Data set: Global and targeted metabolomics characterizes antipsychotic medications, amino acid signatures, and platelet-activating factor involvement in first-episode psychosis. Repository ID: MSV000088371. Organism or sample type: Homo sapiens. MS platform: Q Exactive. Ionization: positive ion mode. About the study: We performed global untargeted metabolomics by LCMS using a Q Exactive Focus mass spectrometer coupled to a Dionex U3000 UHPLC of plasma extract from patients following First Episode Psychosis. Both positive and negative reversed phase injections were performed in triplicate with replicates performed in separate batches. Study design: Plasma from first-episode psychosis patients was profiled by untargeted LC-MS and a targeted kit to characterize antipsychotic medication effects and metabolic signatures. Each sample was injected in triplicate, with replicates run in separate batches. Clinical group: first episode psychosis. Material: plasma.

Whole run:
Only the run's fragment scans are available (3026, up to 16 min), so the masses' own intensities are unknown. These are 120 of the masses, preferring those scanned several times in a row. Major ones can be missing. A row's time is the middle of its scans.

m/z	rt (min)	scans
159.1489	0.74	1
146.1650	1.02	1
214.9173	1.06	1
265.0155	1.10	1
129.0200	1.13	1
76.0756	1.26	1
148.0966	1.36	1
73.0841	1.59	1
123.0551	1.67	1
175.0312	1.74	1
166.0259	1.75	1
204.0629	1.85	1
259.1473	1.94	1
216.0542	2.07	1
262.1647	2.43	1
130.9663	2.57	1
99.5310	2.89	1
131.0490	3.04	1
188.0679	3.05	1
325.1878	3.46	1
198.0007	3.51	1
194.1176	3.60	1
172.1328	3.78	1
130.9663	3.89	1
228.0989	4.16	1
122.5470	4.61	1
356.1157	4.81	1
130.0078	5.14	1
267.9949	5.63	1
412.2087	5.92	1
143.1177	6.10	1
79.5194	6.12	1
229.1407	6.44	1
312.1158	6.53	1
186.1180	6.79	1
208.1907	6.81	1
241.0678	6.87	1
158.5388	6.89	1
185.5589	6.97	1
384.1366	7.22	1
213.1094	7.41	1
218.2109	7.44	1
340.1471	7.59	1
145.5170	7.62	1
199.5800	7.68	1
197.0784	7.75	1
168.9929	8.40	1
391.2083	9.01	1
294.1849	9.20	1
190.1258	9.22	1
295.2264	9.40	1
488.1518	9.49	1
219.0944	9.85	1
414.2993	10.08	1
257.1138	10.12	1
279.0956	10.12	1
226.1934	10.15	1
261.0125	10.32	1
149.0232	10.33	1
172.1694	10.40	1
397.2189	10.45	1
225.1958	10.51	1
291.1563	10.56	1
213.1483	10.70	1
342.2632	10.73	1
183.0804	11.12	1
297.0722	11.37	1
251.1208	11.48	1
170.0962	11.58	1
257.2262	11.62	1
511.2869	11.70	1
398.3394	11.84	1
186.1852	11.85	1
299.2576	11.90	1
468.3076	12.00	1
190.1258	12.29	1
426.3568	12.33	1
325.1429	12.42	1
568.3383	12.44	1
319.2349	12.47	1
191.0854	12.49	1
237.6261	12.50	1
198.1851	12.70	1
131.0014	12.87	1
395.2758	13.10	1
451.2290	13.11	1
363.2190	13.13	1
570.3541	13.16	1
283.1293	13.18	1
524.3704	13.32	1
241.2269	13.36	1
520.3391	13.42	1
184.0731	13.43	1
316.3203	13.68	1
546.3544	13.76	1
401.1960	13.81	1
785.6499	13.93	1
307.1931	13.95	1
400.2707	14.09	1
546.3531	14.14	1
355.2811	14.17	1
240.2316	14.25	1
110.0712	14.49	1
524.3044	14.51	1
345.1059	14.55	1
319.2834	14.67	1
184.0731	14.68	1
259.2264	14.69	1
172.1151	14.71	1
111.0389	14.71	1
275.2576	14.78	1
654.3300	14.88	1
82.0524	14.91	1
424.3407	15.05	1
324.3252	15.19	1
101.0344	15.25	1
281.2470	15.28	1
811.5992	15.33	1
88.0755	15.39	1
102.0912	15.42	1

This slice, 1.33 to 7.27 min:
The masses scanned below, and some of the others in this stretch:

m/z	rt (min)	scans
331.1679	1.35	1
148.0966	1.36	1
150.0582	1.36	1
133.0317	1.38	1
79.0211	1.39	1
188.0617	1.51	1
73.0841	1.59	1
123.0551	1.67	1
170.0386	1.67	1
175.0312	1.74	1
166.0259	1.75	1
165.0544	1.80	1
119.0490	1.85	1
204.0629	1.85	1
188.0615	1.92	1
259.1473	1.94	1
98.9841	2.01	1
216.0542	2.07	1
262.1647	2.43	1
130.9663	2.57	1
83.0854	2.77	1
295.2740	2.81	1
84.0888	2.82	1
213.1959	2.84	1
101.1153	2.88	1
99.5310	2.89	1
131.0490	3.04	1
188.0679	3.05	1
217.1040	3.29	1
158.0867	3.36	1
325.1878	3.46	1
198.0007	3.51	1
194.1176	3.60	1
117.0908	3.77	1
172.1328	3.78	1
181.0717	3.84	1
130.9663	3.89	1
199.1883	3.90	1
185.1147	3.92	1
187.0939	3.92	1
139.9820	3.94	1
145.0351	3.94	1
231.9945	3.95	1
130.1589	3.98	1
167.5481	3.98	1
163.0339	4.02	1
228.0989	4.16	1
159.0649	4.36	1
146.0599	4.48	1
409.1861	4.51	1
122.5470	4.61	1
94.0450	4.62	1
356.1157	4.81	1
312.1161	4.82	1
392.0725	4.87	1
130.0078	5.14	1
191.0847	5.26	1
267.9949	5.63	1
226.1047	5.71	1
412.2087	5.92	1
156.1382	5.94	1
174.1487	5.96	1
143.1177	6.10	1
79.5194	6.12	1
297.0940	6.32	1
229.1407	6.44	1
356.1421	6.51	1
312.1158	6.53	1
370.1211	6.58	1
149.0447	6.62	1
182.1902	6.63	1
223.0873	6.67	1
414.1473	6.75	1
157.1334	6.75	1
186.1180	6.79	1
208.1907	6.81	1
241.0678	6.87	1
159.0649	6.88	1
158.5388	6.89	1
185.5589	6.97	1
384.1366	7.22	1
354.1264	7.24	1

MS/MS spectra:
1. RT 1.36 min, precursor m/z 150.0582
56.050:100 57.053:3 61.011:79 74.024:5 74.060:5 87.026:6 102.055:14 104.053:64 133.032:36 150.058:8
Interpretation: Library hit: Methionine; C5H11NO2S; [M+H]+; NC(CCSC)C(=O)O. Regioisomers cannot be ruled out by MS2. Compound class: Organic acids and derivatives > Carboxylic acids and derivatives.
Annotated peaks: m/z 150.058 C5H12NO2S+ (precursor); m/z 133.032 C5H9O2S+; m/z 104.053 C4H10NS+; m/z 102.055 C4H8NO2+; m/z 87.026 C4H7S+; m/z 74.060 C3H8NO+; m/z 74.024 C2H4NO2+; m/z 61.011 C2H5S+; m/z 56.050 C3H6N+

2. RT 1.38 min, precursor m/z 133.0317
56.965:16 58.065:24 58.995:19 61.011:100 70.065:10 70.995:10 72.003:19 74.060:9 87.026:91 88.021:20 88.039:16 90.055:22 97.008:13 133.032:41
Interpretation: Comes out with scan 1, and the two masses fit one molecule, C5H11NO2S, as [M+H]+ there and [M+H-NH3]+ here. The ion is then C5H9O2S+.
Annotated peaks: m/z 133.032 C5H9O2S+ (precursor); m/z 87.026 C4H7S+; m/z 70.995 C3H3S+; m/z 61.011 C2H5S+; m/z 58.995 C2H3S+

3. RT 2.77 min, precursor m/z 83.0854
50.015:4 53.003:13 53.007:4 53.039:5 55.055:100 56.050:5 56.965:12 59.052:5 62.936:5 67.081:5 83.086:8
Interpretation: Ion formula C6H11+; adduct and structure open. Possibly formed in the source. (p = 0.97).
Annotated peaks: m/z 83.086 C6H11+ (precursor); m/z 55.055 C4H7+; m/z 53.039 C4H5+

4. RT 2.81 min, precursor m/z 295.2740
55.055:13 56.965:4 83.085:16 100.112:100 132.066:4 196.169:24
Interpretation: Ion formula C18H35N2O+; adduct and structure open. (p = 0.98).
Annotated peaks: m/z 196.169 C12H22NO+; m/z 100.112 C6H14N+; m/z 83.085 C6H11+; m/z 55.055 C4H7+

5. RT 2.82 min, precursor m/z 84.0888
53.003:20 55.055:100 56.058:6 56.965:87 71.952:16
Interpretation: Ion formula C6H11+; adduct and structure open. The selected precursor is its M+1 isotope peak.

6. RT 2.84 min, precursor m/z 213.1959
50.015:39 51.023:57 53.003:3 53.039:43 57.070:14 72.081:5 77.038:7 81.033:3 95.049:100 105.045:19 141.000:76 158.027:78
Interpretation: Ion formula C12H25N2O+; adduct and structure open. This ion alone may not settle the call. (p = 0.93).
Annotated peaks: m/z 95.049 C6H7O+; m/z 77.038 C6H5+; m/z 72.081 C4H10N+; m/z 57.070 C4H9+; m/z 53.039 C4H5+; m/z 51.023 C4H3+; m/z 50.015 C4H2+•

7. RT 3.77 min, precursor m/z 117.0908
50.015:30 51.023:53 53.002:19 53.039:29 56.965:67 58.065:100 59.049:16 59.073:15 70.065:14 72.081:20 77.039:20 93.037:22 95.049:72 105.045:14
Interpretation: Small ions: 72.081 C4H10N+, 70.065 C4H8N+, 59.049 C3H7O+, 58.065 C3H8N+. No confident formula. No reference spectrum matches.

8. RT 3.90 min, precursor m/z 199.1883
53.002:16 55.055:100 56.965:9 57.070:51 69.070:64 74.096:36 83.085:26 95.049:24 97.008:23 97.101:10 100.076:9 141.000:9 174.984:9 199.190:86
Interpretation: Small ions: 74.096 C4H12N+. No confident formula. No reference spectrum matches.

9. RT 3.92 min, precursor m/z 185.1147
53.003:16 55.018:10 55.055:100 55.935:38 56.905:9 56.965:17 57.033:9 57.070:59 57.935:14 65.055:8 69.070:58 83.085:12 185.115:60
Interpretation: Small ions: 57.070 C4H9+. Formula candidates: C8H18NaO3+, score 0.10. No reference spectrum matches.

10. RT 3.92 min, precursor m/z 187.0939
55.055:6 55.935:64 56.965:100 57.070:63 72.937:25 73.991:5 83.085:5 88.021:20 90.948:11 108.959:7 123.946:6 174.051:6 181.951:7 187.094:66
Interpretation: Small ions: 57.070 C4H9+. No confident formula. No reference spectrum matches.

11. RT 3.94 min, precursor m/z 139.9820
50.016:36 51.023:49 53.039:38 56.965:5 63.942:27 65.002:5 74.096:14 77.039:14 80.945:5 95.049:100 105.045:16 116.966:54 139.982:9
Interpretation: No confident formula. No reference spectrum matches.

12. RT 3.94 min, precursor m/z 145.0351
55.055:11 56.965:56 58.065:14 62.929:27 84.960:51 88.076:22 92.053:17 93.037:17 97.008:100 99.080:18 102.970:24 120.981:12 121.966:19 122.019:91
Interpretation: No confident formula. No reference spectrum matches.

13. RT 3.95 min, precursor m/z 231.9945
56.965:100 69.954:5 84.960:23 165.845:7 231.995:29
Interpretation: Likely inorganic or metal-containing ion. A better scan would help confirm this. (p = 0.78)

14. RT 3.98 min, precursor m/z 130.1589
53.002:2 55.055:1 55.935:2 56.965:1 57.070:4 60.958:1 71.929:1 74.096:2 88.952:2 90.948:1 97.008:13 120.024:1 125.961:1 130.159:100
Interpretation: Best ion formula, uncertain: C8H20N+. A better scan would help confirm this.

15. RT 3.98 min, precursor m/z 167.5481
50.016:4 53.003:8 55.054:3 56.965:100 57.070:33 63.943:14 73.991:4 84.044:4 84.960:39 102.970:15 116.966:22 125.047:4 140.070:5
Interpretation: Likely inorganic or metal-containing ion. (p = 0.80)

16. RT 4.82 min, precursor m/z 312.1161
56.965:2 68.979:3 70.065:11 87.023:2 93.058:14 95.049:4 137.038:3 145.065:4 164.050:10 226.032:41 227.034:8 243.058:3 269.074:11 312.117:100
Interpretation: Ion formula C17H18N3OS+; adduct and structure open. (p = 0.99).
Annotated peaks: m/z 312.117 C17H18N3OS+ (precursor); m/z 269.074 C15H13N2OS+; m/z 243.058 C13H11N2OS+; m/z 226.032 C13H8NOS+; m/z 145.065 C10H9O+; m/z 95.049 C6H7O+; m/z 93.058 C6H7N+•; m/z 70.065 C4H8N+; m/z 68.979 C3HS+

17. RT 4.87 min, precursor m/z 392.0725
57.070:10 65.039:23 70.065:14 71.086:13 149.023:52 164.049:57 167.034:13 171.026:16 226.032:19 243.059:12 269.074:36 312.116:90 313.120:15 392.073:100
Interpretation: Likely formula C17H17N3O4S2 ([M+H]+, ion C17H18N3O4S2+). (p = 0.92). Likely class: Benzothiazepines.
Candidates for C17H17N3O4S2 [M+H]+, with the chance of each: O=S(=O)(O)Oc1ccc2c(c1)Sc1ccccc1C(N1CCNCC1)=N2 (in silico): 0.19; something else: 0.81
Annotated peaks: m/z 392.073 C17H18N3O4S2+ (precursor); m/z 312.116 C17H18N3OS+; m/z 269.074 C15H13N2OS+; m/z 243.059 C13H11N2OS+; m/z 167.034 C8H7O4+; m/z 149.023 C8H5O3+; m/z 71.086 C5H11+; m/z 70.065 C4H8N+; m/z 65.039 C5H5+; m/z 57.070 C4H9+

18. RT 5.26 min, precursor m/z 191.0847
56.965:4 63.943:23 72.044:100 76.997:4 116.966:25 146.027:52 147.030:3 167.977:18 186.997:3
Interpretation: Likely formula C7H14N2O2S ([M+H]+, ion C7H15N2O2S+). (p = 0.87).
Candidates for C7H14N2O2S [M+H]+, with the chance of each: CN(C)C(=O)CSC(=O)N(C)C (in silico): 0.14; something else: 0.86
Annotated peaks: m/z 146.027 C5H8NO2S+; m/z 72.044 C3H6NO+

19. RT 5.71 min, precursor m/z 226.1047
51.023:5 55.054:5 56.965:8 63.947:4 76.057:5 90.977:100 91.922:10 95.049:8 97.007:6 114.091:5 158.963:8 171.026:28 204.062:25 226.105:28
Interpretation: No confident formula. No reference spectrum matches.

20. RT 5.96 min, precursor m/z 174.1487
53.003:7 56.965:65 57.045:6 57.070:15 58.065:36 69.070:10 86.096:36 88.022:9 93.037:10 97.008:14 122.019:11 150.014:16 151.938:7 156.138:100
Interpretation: Likely formula C9H19NO2 ([M+H]+, ion C9H20NO2+). (p = 0.72).
Annotated peaks: m/z 156.138 C9H18NO+; m/z 86.096 C5H12N+; m/z 69.070 C5H9+; m/z 58.065 C3H8N+; m/z 57.070 C4H9+; m/z 53.003 C3HO+

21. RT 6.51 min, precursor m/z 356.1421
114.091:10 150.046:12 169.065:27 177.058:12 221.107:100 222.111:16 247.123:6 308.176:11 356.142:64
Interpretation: Likely formula C19H21N3O2S ([M+H]+, ion C19H22N3O2S+). (p = 0.94). Likely class: Benzothiazepines.
Candidates for C19H21N3O2S [M+H]+, with the chance of each: O=S1c2ccccc2N=C(N2CCN(CCO)CC2)c2ccccc21 (in silico): 0.22; something else: 0.78
Annotated peaks: m/z 356.142 C19H22N3O2S+ (precursor); m/z 308.176 C19H22N3O+; m/z 247.123 C17H15N2+; m/z 221.107 C15H13N2+; m/z 177.058 C13H7N+•; m/z 169.065 C12H9O+; m/z 114.091 C6H12NO+

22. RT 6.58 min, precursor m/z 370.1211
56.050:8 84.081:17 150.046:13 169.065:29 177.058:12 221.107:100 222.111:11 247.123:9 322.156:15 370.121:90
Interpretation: Likely formula C19H19N3O3S ([M+H]+, ion C19H20N3O3S+). (p = 0.79).
Annotated peaks: m/z 370.121 C19H20N3O3S+ (precursor); m/z 322.156 C19H20N3O2+; m/z 247.123 C17H15N2+; m/z 221.107 C15H13N2+; m/z 177.058 C7H13O3S+; m/z 84.081 C5H10N+; m/z 56.050 C3H6N+

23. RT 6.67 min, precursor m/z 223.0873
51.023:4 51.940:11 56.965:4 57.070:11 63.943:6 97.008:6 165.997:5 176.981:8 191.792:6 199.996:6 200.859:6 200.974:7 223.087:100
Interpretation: Best ion formula, uncertain: C9H16N2NaOS+. This ion alone may not settle the call.

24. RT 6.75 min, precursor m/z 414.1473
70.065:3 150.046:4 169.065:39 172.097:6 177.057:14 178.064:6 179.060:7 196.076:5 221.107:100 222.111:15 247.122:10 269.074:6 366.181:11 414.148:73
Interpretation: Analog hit: Quetiapine Sulfoxide | O=S1c2ccccc2N=C(N2CCN(CCOCCO)CC2)c2ccccc21 | [M+H]+ | delta +13.9793 | +O -H2. Likely C21H23N3O4S, observed as [M+H]+. Most simply CH2 oxidized to a carbonyl, position undetermined. The scaffold is a hypothesis.
Annotated peaks: m/z 414.148 C21H24N3O4S+ (precursor); m/z 366.181 C21H24N3O3+; m/z 269.074 C15H13N2OS+; m/z 247.122 C17H15N2+; m/z 221.107 C15H13N2+; m/z 179.060 C12H7N2+; m/z 172.097 C8H14NO3+; m/z 70.065 C4H8N+

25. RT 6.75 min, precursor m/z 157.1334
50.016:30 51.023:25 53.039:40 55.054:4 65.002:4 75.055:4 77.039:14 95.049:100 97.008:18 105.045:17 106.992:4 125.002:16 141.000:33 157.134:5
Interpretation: Ion formula C8H17N2O+; adduct and structure open. This ion alone may not settle the call. Much of the strong signal is not assigned to this ion.

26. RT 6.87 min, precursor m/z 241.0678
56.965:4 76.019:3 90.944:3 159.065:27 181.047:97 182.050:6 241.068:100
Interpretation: C9H14O6, seen as [M+Na]+; assigned to triacetin, CC(=O)OCC(COC(C)=O)OC(C)=O. (p = 0.90). Likely class: Glycerolipids.
Candidates for C9H14O6 [M+Na]+, with the chance of each: triacetin, CC(=O)OCC(COC(C)=O)OC(C)=O: 0.90; something else: 0.10
Annotated peaks: m/z 241.068 C9H14NaO6+ (precursor); m/z 181.047 C7H10NaO4+; m/z 159.065 C7H11O4+

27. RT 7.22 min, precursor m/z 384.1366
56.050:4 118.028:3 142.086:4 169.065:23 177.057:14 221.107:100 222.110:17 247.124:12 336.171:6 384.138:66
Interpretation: Ion formula C20H22N3O3S+; adduct and structure open. (p = 0.91).
Annotated peaks: m/z 384.138 C20H22N3O3S+ (precursor); m/z 336.171 C20H22N3O2+; m/z 247.124 C17H15N2+; m/z 221.107 C15H13N2+; m/z 169.065 C12H9O+; m/z 56.050 C3H6N+

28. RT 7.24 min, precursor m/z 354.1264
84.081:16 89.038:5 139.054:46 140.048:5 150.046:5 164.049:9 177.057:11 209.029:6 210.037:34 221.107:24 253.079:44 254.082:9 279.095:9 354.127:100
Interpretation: Likely formula C19H19N3O2S ([M+H]+, ion C19H20N3O2S+). (p = 0.98). Likely class: Benzothiazepines.
Candidates for C19H19N3O2S [M+H]+, with the chance of each: O=C(O)CN1CCN(C2=Nc3ccccc3Sc3ccccc32)CC1 (in silico): 0.19; something else: 0.81
Annotated peaks: m/z 354.127 C19H20N3O2S+ (precursor); m/z 279.095 C17H15N2S+; m/z 253.079 C15H13N2S+; m/z 221.107 C15H13N2+; m/z 210.037 C13H8NS+; m/z 209.029 C13H7NS+•; m/z 89.038 C7H5+; m/z 84.081 C5H10N+

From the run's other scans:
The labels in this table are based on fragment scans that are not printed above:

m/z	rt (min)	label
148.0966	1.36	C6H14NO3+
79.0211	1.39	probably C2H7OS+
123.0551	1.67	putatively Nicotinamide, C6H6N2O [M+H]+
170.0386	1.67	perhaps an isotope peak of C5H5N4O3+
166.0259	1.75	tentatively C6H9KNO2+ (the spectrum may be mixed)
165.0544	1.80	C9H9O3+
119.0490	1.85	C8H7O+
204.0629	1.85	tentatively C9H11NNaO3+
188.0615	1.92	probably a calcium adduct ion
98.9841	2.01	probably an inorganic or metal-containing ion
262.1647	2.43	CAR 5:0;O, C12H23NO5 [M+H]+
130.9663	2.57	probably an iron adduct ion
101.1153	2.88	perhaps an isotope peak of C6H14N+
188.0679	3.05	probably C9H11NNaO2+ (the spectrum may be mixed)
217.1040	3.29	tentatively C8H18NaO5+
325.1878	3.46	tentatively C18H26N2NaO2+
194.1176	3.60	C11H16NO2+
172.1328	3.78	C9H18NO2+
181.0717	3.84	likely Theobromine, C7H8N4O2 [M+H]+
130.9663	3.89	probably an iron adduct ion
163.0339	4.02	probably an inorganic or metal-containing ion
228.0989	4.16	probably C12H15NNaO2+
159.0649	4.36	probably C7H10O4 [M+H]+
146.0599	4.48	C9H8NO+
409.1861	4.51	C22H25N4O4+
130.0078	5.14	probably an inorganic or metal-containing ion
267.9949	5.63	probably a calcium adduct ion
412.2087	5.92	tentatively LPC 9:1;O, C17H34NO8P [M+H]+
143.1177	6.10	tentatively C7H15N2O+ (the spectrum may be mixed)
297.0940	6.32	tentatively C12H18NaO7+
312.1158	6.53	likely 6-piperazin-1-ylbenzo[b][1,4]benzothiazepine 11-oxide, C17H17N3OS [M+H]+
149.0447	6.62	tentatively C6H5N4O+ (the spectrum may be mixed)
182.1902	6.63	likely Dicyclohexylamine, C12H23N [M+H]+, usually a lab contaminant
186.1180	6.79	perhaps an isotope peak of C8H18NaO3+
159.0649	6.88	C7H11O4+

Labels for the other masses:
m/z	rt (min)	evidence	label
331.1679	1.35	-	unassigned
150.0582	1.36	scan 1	putatively Methionine, C5H11NO2S [M+H]+
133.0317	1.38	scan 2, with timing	probably [M+H-NH3]+ of the molecule that gives 150.0582 (putatively Methionine)
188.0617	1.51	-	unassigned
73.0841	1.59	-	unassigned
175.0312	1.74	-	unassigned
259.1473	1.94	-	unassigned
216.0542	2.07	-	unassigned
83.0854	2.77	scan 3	probably C6H11+
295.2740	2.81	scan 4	C18H35N2O+
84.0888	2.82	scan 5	perhaps an isotope peak of C6H11+
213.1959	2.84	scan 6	probably C12H25N2O+
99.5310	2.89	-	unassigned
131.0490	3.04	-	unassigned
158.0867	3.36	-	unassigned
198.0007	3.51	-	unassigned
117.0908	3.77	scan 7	unassigned
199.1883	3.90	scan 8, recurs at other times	unassigned (perhaps background, or a peak's tail)
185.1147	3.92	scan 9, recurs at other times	unassigned (perhaps background, or a peak's tail)
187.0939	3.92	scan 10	unassigned
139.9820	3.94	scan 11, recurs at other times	unassigned (perhaps background, or a peak's tail)
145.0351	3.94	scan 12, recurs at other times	unassigned (perhaps background, or a peak's tail)
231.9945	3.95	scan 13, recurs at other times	probably an inorganic or metal-containing ion (perhaps background, or a peak's tail)
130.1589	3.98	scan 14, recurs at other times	tentatively C8H20N+ (perhaps background, or a peak's tail)
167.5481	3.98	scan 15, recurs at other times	probably an inorganic or metal-containing ion (perhaps background, or a peak's tail)
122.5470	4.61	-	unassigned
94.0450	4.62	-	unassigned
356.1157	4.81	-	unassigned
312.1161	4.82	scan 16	C17H18N3OS+
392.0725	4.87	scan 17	probably C17H17N3O4S2 [M+H]+
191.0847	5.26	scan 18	probably C7H14N2O2S [M+H]+
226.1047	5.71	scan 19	unassigned
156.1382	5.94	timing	probably [M+H-H2O]+ of the molecule that gives 174.1487 (C9H19NO2)
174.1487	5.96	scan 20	probably C9H19NO2 [M+H]+
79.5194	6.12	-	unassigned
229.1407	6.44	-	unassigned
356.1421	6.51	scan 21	probably C19H21N3O2S [M+H]+
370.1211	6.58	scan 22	probably C19H19N3O3S [M+H]+
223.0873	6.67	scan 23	tentatively C9H16N2NaOS+
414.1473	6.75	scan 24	probably C21H23N3O4S [M+H]+
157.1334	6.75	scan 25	probably C8H17N2O+ (the spectrum may be mixed)
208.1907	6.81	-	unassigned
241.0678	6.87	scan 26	triacetin, C9H14O6 [M+Na]+
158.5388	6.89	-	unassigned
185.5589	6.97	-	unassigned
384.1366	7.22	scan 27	C20H22N3O3S+
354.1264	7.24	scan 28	probably C19H19N3O2S [M+H]+

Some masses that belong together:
- At 1.36 min, 2 masses probably come from one molecule, putatively Methionine (C5H11NO2S): 150.0582 [M+H]+ and 133.0317 [M+H-NH3]+.
- At 5.96 min, 2 masses probably come from one molecule, C9H19NO2: 174.1487 [M+H]+ and 156.1382 [M+H-H2O]+.